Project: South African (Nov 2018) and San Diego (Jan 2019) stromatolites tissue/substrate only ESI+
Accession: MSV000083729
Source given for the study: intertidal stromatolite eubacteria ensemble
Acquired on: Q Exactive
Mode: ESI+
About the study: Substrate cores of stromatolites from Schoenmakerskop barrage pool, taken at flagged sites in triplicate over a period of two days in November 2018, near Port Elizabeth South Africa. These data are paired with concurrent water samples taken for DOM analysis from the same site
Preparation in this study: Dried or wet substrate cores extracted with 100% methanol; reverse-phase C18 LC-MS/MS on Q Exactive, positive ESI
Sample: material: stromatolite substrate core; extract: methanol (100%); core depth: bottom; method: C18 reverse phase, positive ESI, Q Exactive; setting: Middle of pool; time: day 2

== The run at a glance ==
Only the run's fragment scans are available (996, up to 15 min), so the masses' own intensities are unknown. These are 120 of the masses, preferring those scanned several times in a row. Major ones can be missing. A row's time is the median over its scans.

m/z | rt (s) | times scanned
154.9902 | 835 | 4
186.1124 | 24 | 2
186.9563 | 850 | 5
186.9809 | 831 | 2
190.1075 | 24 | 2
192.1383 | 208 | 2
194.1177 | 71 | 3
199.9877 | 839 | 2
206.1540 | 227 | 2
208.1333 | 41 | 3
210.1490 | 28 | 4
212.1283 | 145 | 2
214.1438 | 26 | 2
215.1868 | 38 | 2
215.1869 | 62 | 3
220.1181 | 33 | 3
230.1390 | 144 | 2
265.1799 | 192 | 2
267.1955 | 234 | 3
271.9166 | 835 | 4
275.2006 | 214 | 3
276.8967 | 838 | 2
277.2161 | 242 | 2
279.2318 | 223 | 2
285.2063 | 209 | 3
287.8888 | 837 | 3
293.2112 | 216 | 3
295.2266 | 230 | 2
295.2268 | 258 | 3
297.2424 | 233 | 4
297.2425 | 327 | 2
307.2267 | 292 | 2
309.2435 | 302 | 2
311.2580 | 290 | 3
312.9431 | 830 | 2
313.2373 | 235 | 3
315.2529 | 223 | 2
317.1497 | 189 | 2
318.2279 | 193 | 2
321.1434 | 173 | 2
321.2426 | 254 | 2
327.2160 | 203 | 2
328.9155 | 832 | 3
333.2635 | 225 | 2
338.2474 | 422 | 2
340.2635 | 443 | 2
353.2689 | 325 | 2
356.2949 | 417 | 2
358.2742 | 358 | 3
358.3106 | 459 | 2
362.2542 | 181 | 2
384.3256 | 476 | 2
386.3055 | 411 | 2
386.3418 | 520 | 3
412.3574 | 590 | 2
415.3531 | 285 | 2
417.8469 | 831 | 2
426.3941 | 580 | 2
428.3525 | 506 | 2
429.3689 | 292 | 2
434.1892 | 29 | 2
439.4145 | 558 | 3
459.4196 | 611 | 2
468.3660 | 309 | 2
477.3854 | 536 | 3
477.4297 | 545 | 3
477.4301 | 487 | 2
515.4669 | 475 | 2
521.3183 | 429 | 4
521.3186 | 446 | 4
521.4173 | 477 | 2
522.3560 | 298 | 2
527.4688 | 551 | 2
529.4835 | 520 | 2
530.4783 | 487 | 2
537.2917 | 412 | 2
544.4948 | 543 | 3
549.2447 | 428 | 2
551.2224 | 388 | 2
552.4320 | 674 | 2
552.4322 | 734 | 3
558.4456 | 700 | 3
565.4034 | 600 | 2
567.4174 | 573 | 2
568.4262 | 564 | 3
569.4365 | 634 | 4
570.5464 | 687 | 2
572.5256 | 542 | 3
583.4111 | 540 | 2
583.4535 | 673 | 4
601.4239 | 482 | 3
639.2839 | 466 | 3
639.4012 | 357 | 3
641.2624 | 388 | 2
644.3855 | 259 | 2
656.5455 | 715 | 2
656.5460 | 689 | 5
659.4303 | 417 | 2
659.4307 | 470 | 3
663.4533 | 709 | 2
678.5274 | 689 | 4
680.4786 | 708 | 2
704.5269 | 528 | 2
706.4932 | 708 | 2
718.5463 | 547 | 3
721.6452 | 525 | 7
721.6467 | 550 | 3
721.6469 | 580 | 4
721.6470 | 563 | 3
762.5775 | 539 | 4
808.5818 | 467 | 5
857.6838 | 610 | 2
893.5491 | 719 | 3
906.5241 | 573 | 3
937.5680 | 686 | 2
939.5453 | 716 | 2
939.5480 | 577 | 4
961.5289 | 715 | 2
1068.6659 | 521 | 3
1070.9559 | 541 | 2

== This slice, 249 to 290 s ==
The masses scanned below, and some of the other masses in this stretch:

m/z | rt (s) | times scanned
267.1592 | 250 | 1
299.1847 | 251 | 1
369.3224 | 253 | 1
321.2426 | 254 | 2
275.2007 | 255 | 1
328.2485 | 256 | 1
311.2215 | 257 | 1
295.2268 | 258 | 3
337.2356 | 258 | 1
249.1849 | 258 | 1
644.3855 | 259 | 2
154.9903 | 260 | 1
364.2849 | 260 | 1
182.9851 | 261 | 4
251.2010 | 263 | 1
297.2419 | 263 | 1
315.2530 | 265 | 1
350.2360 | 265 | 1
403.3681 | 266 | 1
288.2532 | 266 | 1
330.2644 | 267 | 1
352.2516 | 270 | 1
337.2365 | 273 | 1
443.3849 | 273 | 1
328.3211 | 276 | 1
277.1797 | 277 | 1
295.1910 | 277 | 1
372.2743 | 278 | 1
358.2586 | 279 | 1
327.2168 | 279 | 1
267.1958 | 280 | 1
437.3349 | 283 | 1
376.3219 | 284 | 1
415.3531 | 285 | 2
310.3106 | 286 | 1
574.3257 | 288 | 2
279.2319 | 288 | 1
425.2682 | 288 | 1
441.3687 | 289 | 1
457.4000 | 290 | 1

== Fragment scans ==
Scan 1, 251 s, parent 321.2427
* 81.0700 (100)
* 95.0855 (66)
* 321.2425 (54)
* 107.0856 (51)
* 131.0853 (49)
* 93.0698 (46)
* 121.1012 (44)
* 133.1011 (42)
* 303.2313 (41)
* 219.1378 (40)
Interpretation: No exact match. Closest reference: FA 20:3 ([M+H-H2O]+ 289.2526), shifted by +31.9898 (+O2). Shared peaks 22, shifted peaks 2. That gives C20H33O3+. The scaffold is a hypothesis.
Annotated peaks: 81.0700 = C6H9+; 93.0698 = C7H9+; 95.0855 = C7H11+; 107.0856 = C8H11+; 121.1012 = C9H13+; 131.0853 = C10H11+; 133.1011 = C10H13+; 219.1378 = C14H19O2+; 303.2313 = C20H31O2+; 321.2425 = C20H33O3+ precursor

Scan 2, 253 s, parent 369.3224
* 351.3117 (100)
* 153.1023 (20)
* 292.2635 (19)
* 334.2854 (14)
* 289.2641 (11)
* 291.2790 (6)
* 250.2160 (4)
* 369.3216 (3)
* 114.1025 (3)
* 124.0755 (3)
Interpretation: C20H41N4O2+ fits the precursor's mass; [M+H]+ of C20H40N4O2. Structure not assigned.
Annotated peaks: 153.1023 = C8H13N2O+; 289.2641 = C19H33N2+; 291.2790 = C19H35N2+; 292.2635 = C19H34NO+; 334.2854 = C20H36N3O+; 351.3117 = C20H39N4O+; 369.3216 = C20H41N4O2+ precursor

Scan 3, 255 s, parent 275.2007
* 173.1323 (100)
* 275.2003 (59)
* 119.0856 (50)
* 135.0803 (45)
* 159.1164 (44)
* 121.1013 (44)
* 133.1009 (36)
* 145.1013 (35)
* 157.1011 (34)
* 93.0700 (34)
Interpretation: The ion is C18H27O2+. (p = 1.00). Likely class: Prenol lipids. May be an in-source fragment.
Annotated peaks: 93.0700 = C7H9+; 119.0856 = C9H11+; 121.1013 = C9H13+; 133.1009 = C10H13+; 135.0803 = C9H11O+; 145.1013 = C11H13+; 157.1011 = C12H13+; 159.1164 = C12H15+; 173.1323 = C13H17+; 275.2003 = C18H27O2+ precursor

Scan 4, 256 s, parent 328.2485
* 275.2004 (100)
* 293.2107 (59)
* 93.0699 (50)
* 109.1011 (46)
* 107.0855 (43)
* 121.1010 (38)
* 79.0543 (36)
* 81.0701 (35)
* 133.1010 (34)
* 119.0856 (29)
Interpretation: The ion is C18H34NO4+. (p = 1.00).
Annotated peaks: 79.0543 = C6H7+; 81.0701 = C6H9+; 93.0699 = C7H9+; 107.0855 = C8H11+; 109.1011 = C8H13+; 119.0856 = C9H11+; 121.1010 = C9H13+; 133.1010 = C10H13+; 275.2004 = C18H27O2+; 293.2107 = C18H29O3+

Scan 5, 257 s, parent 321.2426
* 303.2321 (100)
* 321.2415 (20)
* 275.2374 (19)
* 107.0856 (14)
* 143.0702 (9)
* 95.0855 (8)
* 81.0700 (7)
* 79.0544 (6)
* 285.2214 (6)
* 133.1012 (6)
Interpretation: [M+H]+ of C20H32O3; a weak lead is 12,15-Epoxy-13,14-dimethyloctadeca-12,14,16-trienoic acid, CC=Cc1oc(CCCCCCCCCCC(=O)O)c(C)c1C or something close to it. (p = 0.56).
Annotated peaks: 79.0544 = C6H7+; 81.0700 = C6H9+; 95.0855 = C7H11+; 107.0856 = C8H11+; 133.1012 = C10H13+; 143.0702 = C7H11O3+; 275.2374 = C19H31O+; 285.2214 = C20H29O+; 303.2321 = C20H31O2+; 321.2415 = C20H33O3+ precursor

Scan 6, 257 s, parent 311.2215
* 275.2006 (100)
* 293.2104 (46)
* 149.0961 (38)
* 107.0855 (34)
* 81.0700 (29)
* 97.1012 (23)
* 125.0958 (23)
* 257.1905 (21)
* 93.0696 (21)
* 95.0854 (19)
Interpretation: The ion is C18H31O4+. (p = 1.00). Likely class: Fatty Acyls.
Annotated peaks: 81.0700 = C6H9+; 93.0696 = C7H9+; 95.0854 = C7H11+; 97.1012 = C7H13+; 107.0855 = C8H11+; 125.0958 = C8H13O+; 149.0961 = C10H13O+; 257.1905 = C18H25O+; 275.2006 = C18H27O2+; 293.2104 = C18H29O3+

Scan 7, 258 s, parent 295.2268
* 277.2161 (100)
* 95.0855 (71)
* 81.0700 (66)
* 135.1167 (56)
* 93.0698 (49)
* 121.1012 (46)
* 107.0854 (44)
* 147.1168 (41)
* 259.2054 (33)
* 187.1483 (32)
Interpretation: The ion is C18H31O3+. (p = 1.00).
Annotated peaks: 81.0700 = C6H9+; 93.0698 = C7H9+; 95.0855 = C7H11+; 107.0854 = C8H11+; 121.1012 = C9H13+; 135.1167 = C10H15+; 147.1168 = C11H15+; 259.2054 = C18H27O+; 277.2161 = C18H29O2+

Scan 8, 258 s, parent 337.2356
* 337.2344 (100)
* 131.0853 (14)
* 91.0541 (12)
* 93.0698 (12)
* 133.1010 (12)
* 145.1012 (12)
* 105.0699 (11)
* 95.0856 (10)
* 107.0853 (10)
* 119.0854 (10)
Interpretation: Tentative formulas, best first: C18H34NaO4+ 0.12. Small ions: 145.1012 C11H13+, 133.1010 C10H13+, 131.0853 C10H11+, 119.0854 C9H11+, 107.0853 C8H11+, 105.0699 C8H9+, 95.0856 C7H11+, 93.0698 C7H9+, 91.0541 C7H7+.

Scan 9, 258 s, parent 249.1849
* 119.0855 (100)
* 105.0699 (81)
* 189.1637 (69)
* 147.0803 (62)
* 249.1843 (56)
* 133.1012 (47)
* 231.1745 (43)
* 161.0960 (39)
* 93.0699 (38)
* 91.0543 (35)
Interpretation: Ion C16H25O2+, likely [M+H]+ of C16H24O2; structure open. (p = 0.78).
Annotated peaks: 91.0543 = C7H7+; 93.0699 = C7H9+; 105.0699 = C8H9+; 119.0855 = C9H11+; 133.1012 = C10H13+; 147.0803 = C10H11O+; 161.0960 = C11H13O+; 189.1637 = C14H21+; 231.1745 = C16H23O+; 249.1843 = C16H25O2+ precursor

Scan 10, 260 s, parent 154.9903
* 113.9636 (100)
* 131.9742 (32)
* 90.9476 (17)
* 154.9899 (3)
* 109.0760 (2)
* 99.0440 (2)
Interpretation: Probably not a sample metabolite as such: iron adduct ion, FeC4H7N2O+. (p = 0.86)

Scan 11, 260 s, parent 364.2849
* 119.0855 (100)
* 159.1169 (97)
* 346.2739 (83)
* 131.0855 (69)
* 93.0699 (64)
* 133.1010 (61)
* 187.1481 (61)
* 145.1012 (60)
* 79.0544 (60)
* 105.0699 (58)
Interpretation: The ion is C22H38NO3+. (p = 1.00).
Annotated peaks: 79.0544 = C6H7+; 93.0699 = C7H9+; 105.0699 = C8H9+; 119.0855 = C9H11+; 131.0855 = C10H11+; 133.1010 = C10H13+; 145.1012 = C11H13+; 159.1169 = C12H15+; 187.1481 = C14H19+; 346.2739 = C22H36NO2+

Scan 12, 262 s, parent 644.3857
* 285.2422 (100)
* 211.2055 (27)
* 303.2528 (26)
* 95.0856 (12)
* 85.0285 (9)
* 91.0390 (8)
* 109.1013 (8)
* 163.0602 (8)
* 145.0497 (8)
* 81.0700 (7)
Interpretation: Ion formula probably C29H58NO14+.
Annotated peaks: 81.0700 = C6H9+; 85.0285 = C4H5O2+; 91.0390 = C3H7O3+; 95.0856 = C7H11+; 109.1013 = C8H13+; 145.0497 = C6H9O4+; 163.0602 = C6H11O5+; 211.2055 = C14H27O+; 285.2422 = C17H33O3+; 303.2528 = C17H35O4+

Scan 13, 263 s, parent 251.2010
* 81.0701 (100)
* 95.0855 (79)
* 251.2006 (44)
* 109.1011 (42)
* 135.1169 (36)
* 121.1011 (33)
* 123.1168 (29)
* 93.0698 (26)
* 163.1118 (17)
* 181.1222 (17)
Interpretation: The ion is C16H27O2+. (p = 1.00). Likely class: Fatty Acyls.
Annotated peaks: 81.0701 = C6H9+; 93.0698 = C7H9+; 95.0855 = C7H11+; 109.1011 = C8H13+; 121.1011 = C9H13+; 123.1168 = C9H15+; 135.1169 = C10H15+; 163.1118 = C11H15O+; 181.1222 = C11H17O2+; 251.2006 = C16H27O2+ precursor

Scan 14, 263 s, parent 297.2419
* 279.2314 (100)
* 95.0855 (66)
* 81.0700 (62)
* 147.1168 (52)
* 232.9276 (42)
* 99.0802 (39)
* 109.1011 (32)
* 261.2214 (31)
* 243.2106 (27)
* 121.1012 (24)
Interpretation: The ion is C18H33O3+. (p = 1.00).
Annotated peaks: 81.0700 = C6H9+; 95.0855 = C7H11+; 99.0802 = C6H11O+; 109.1011 = C8H13+; 121.1012 = C9H13+; 147.1168 = C11H15+; 243.2106 = C18H27+; 261.2214 = C18H29O+; 279.2314 = C18H31O2+

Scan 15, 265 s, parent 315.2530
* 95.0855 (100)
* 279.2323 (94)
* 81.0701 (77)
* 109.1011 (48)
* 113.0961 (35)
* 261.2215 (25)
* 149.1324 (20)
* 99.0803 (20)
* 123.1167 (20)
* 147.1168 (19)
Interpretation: Ion C18H35O4+, likely [M+H]+ of C18H34O4; structure open. (p = 0.80).
Annotated peaks: 81.0701 = C6H9+; 95.0855 = C7H11+; 99.0803 = C6H11O+; 109.1011 = C8H13+; 113.0961 = C7H13O+; 123.1167 = C9H15+; 147.1168 = C11H15+; 149.1324 = C11H17+; 261.2215 = C18H29O+; 279.2323 = C18H31O2+
Possible structures for C18H34O4 [M+H]+ (probability): 0.10 18-hydroxy-(9,10)-epoxy-octadecanoate, O=C(O)CCCCCCCC1OC1CCCCCCCCO; 0.90 none of these

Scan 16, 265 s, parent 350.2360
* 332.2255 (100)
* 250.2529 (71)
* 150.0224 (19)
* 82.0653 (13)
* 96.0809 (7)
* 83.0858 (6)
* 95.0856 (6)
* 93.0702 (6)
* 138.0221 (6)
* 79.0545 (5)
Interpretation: Ion C17H36NO4S+, likely [M+H]+ of C17H35NO4S; structure open. (p = 0.89).
Annotated peaks: 79.0545 = C6H7+; 82.0653 = C5H8N+; 83.0858 = C6H11+; 93.0702 = C7H9+; 95.0856 = C7H11+; 96.0809 = C6H10N+; 138.0221 = C3H8NO3S+; 150.0224 = C4H8NO3S+; 250.2529 = C17H32N+; 332.2255 = C17H34NO3S+

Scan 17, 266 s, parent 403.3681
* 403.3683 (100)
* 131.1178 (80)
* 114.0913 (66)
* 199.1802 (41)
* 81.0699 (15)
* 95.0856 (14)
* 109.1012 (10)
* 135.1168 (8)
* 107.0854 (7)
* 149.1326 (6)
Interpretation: Ion C26H47N2O+, likely [M+H]+ of C26H46N2O; structure open. (p = 0.99). Likely class: Prenol lipids.
Annotated peaks: 81.0699 = C6H9+; 95.0856 = C7H11+; 107.0854 = C8H11+; 109.1012 = C8H13+; 114.0913 = C6H12NO+; 131.1178 = C6H15N2O+; 135.1168 = C10H15+; 149.1326 = C11H17+; 199.1802 = C11H23N2O+; 403.3683 = C26H47N2O+ precursor
Possible structures for C26H46N2O [M+H]+ (probability): 0.16 CC(=O)NCCCCN(CC=C(C)C)CC=C(C)CCC=C(C)CCC=C(C)C (in silico); 0.84 none of these

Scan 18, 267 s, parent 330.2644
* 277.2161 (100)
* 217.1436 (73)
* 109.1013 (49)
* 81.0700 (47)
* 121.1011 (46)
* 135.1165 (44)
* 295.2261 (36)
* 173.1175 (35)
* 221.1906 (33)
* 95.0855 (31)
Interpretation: Ion C18H36NO4+, likely [M+NH4]+ of C18H32O4; structure open. (p = 0.94).
Annotated peaks: 81.0700 = C6H9+; 95.0855 = C7H11+; 109.1013 = C8H13+; 121.1011 = C9H13+; 135.1165 = C10H15+; 173.1175 = C9H17O3+; 217.1436 = C11H21O4+; 221.1906 = C15H25O+; 277.2161 = C18H29O2+; 295.2261 = C18H31O3+

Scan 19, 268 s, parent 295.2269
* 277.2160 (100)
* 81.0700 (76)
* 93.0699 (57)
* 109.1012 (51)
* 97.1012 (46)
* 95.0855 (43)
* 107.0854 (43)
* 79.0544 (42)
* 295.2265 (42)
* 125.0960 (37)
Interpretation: The ion is C18H31O3+. (p = 1.00).
Annotated peaks: 79.0544 = C6H7+; 81.0700 = C6H9+; 93.0699 = C7H9+; 95.0855 = C7H11+; 97.1012 = C7H13+; 107.0854 = C8H11+; 109.1012 = C8H13+; 125.0960 = C8H13O+; 277.2160 = C18H29O2+; 295.2265 = C18H31O3+ precursor

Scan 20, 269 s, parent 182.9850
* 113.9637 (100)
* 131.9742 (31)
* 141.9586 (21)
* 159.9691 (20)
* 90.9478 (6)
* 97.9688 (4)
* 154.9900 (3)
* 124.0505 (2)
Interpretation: Reads as inorganic or metal-containing ion. (p = 0.80)

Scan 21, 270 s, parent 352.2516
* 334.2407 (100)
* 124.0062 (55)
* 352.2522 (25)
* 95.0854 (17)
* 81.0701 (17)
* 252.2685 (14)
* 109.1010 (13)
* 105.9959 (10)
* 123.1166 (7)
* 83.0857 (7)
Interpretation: Ion C17H38NO4S+, likely [M+H]+ of C17H37NO4S; structure open. (p = 0.99). Likely class: Organic sulfonic acids and derivatives.
Annotated peaks: 81.0701 = C6H9+; 83.0857 = C6H11+; 95.0854 = C7H11+; 105.9959 = C2H4NO2S+; 109.1010 = C8H13+; 123.1166 = C9H15+; 124.0062 = C2H6NO3S+; 252.2685 = C17H34N+; 334.2407 = C17H36NO3S+; 352.2522 = C17H38NO4S+ precursor

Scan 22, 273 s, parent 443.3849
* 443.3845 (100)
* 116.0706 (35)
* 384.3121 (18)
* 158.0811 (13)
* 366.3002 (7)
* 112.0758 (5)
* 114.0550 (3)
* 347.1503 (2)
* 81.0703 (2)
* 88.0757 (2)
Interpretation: Tentative formulas, best first: C25H51N2O4+ 0.85. Top candidate: [M+H]+ of C25H50N2O4. Assuming C25H51N2O4+: assigned product ions: 384.3121 C22H42NO4+, 366.3002 C22H40NO3+, 158.0811 C7H12NO3+, 116.0706 C5H10NO2+, 114.0550 C5H8NO2+, 112.0758 C6H10NO+, 88.0757 C4H10NO+, 81.0703 C6H9+. Precursor loses C3H9N to 384.3121.

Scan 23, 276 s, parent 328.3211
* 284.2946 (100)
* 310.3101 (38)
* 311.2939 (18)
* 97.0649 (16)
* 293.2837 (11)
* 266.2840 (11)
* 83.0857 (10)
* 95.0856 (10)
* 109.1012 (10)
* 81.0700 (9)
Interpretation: Ion C20H42NO2+, likely [M+H]+ of C20H41NO2; structure open. (p = 0.76).
Annotated peaks: 81.0700 = C6H9+; 83.0857 = C6H11+; 95.0856 = C7H11+; 97.0649 = C6H9O+; 109.1012 = C8H13+; 266.2840 = C18H36N+; 284.2946 = C18H38NO+; 293.2837 = C20H37O+; 310.3101 = C20H40NO+; 311.2939 = C20H39O2+

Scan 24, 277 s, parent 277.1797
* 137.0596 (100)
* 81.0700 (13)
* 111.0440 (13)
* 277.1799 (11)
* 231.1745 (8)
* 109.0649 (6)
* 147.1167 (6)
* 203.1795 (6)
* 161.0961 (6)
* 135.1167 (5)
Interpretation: The ion is C17H25O3+. (p = 1.00).
Annotated peaks: 81.0700 = C6H9+; 109.0649 = C7H9O+; 111.0440 = C6H7O2+; 135.1167 = C10H15+; 137.0596 = C8H9O2+; 147.1167 = C11H15+; 161.0961 = C11H13O+; 203.1795 = C15H23+; 231.1745 = C16H23O+; 277.1799 = C17H25O3+ precursor

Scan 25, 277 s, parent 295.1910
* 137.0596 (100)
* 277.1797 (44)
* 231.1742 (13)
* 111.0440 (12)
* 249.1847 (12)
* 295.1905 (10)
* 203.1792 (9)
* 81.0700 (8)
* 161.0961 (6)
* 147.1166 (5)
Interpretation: The ion is C17H27O4+. (p = 0.99).
Annotated peaks: 81.0700 = C6H9+; 111.0440 = C6H7O2+; 137.0596 = C8H9O2+; 147.1166 = C11H15+; 161.0961 = C11H13O+; 203.1792 = C15H23+; 231.1742 = C16H23O+; 249.1847 = C16H25O2+; 277.1797 = C17H25O3+; 295.1905 = C17H27O4+ precursor

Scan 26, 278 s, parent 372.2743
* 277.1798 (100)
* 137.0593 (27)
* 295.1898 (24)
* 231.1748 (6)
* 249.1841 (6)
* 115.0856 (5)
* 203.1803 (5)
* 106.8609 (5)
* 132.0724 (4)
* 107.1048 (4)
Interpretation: Ion formula probably C20H38NO5+. (p = 0.62).
Annotated peaks: 137.0593 = C8H9O2+; 203.1803 = C15H23+; 277.1798 = C17H25O3+; 295.1898 = C17H27O4+

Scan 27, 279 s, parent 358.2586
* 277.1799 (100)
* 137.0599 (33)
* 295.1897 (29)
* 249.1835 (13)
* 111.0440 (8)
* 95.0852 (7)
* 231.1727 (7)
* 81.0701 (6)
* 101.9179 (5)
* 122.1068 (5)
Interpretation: [M+NH4]+ of C19H32O5; a weak lead is COC(=O)CCCCCCCCCCC1(OC)OC(=O)C(C)=C1C or something close to it. (p = 0.50).
Annotated peaks: 81.0701 = C6H9+; 95.0852 = C7H11+; 111.0440 = C6H7O2+; 137.0599 = C8H9O2+; 277.1799 = C17H25O3+; 295.1897 = C17H27O4+
Possible structures for C19H32O5 [M+NH4]+ (probability): 0.42 COC(=O)CCCCCCCCCCC1(OC)OC(=O)C(C)=C1C; 0.04 COC1(OC)CC(=O)C(CCCCCCCCCCO)=C(C)C1=O; 0.54 none of these

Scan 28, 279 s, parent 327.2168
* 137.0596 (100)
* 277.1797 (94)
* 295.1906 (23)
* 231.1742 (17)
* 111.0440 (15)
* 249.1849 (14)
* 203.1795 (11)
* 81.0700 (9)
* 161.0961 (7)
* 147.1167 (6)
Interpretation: The ion is C18H31O5+. (p = 0.98).
Annotated peaks: 81.0700 = C6H9+; 111.0440 = C6H7O2+; 137.0596 = C8H9O2+; 147.1167 = C11H15+; 161.0961 = C11H13O+; 203.1795 = C15H23+; 231.1742 = C16H23O+; 249.1849 = C16H25O2+; 277.1797 = C17H25O3+; 295.1906 = C17H27O4+

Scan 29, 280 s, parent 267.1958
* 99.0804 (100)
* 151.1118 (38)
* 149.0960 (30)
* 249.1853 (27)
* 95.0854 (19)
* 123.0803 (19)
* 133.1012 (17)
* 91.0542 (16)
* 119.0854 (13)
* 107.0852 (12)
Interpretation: The ion is C16H27O3+. (p = 0.99).
Annotated peaks: 91.0542 = C7H7+; 95.0854 = C7H11+; 99.0804 = C6H11O+; 107.0852 = C8H11+; 119.0854 = C9H11+; 123.0803 = C8H11O+; 133.1012 = C10H13+; 149.0960 = C10H13O+; 151.1118 = C10H15O+; 249.1853 = C16H25O2+

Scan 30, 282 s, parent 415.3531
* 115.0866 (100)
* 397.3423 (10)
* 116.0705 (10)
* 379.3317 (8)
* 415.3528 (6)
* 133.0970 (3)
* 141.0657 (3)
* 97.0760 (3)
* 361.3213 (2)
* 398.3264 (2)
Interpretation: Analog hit: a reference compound | CCCCCCCCCCCCCCCCCC(=O)NC(CCCN)C(=O)O | [M+H]+ | delta +15.9949 | +O. 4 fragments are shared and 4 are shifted. So [M+H]+ of C23H46N2O4. Likely change: an extra oxygen (hydroxylated or oxidized form). The link is tentative.
Annotated peaks: 97.0760 = C5H9N2+; 115.0866 = C5H11N2O+; 116.0705 = C5H10NO2+; 133.0970 = C5H13N2O2+; 379.3317 = C23H43N2O2+; 397.3423 = C23H45N2O3+; 398.3264 = C23H44NO4+; 415.3528 = C23H47N2O4+ precursor

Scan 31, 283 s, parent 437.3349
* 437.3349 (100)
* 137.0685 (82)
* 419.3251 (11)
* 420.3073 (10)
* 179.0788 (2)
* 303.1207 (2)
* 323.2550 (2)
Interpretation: Comes out with scan 30, and together they fit one molecule, C23H46N2O4, as [M+H]+ there and [M+Na]+ here. That would make the ion C23H46N2NaO4+.
Annotated peaks: 137.0685 = C5H10N2NaO+; 419.3251 = C23H44N2NaO3+; 420.3073 = C23H43NNaO4+; 437.3349 = C23H46N2NaO4+ precursor

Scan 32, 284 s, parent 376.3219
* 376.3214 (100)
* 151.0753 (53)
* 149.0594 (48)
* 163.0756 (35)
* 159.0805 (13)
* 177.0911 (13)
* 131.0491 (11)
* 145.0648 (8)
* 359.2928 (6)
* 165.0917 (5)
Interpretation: The ion is C24H42NO2+. (p = 1.00).
Annotated peaks: 131.0491 = C9H7O+; 145.0648 = C10H9O+; 149.0594 = C9H9O2+; 151.0753 = C9H11O2+; 159.0805 = C11H11O+; 163.0756 = C10H11O2+; 165.0917 = C10H13O2+; 177.0911 = C11H13O2+; 376.3214 = C24H42NO2+ precursor

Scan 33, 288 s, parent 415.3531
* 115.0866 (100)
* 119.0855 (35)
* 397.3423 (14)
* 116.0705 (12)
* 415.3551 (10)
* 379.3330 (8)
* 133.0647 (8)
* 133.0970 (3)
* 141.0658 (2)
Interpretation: Ion C23H47N2O4+, likely [M+H]+ of C23H46N2O4; structure open. (p = 0.97). Likely class: Carboxylic acids and derivatives.
Annotated peaks: 115.0866 = C5H11N2O+; 116.0705 = C5H10NO2+; 119.0855 = C9H11+; 133.0647 = C9H9O+; 379.3330 = C23H43N2O2+; 397.3423 = C23H45N2O3+; 415.3551 = C23H47N2O4+ precursor
Possible structures for C23H46N2O4 [M+H]+ (probability): 0.19 3-hydroxyoctadecanoyl ornithine, CCCCCCCCCCCCCCCC(O)CC(=O)NC(CCCN)C(=O)O; 0.81 none of these

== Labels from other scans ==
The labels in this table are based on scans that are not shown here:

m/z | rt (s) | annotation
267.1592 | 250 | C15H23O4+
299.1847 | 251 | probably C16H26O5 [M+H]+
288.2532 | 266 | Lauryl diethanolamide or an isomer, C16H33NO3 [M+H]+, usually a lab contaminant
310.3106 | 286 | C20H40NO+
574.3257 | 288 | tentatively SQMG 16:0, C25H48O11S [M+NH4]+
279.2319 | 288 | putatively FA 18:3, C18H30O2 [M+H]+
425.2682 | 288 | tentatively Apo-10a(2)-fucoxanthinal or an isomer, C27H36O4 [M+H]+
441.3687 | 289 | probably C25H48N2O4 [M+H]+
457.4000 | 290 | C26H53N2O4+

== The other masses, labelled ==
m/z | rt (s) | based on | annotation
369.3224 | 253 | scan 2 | probably C20H40N4O2 [M+H]+
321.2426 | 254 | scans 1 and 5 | tentatively 12,15-Epoxy-13,14-dimethyloctadeca-12,14,16-trienoic acid or an isomer, C20H32O3 [M+H]+
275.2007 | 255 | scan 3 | C18H27O2+
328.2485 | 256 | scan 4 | C18H34NO4+
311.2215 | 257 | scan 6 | C18H31O4+
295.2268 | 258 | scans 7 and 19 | C18H31O3+
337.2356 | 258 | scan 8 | no label
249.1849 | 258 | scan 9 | probably C16H24O2 [M+H]+
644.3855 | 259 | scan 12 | tentatively C29H58NO14+
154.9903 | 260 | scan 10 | probably an iron adduct ion
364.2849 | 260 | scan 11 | C22H38NO3+
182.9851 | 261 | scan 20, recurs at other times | probably an inorganic or metal-containing ion (perhaps background, or a peak's tail)
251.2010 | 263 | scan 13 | C16H27O2+
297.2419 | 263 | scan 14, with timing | probably [M+H-H2O]+ of the molecule that gives 315.2530 (C18H34O4)
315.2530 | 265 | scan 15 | probably C18H34O4 [M+H]+
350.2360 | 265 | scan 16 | probably C17H35NO4S [M+H]+
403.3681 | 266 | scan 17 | probably C26H46N2O [M+H]+
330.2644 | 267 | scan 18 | probably C18H32O4 [M+NH4]+
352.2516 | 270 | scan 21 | probably C17H37NO4S [M+H]+
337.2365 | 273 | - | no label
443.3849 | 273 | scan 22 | no label
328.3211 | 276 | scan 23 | probably C20H41NO2 [M+H]+
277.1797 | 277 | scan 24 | C17H25O3+
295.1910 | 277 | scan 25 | C17H27O4+
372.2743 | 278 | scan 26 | tentatively C20H38NO5+
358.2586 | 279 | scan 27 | tentatively COC(=O)CCCCCCCCCCC1(OC)OC(=O)C(C)=C1C or an isomer, C19H32O5 [M+NH4]+
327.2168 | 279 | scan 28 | C18H31O5+
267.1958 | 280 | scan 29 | C16H27O3+
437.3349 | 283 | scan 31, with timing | probably [M+Na]+ of the molecule that gives 415.3531 (C23H46N2O4)
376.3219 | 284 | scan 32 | C24H42NO2+
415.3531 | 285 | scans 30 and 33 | probably C23H46N2O4 [M+H]+

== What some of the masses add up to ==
- At 265 s, 2 masses probably come from one molecule, C18H34O4: 315.2530 [M+H]+ and 297.2419 [M+H-H2O]+.
- At 285 s, 2 masses probably come from one molecule, C23H46N2O4: 415.3531 [M+H]+ and 437.3349 [M+Na]+.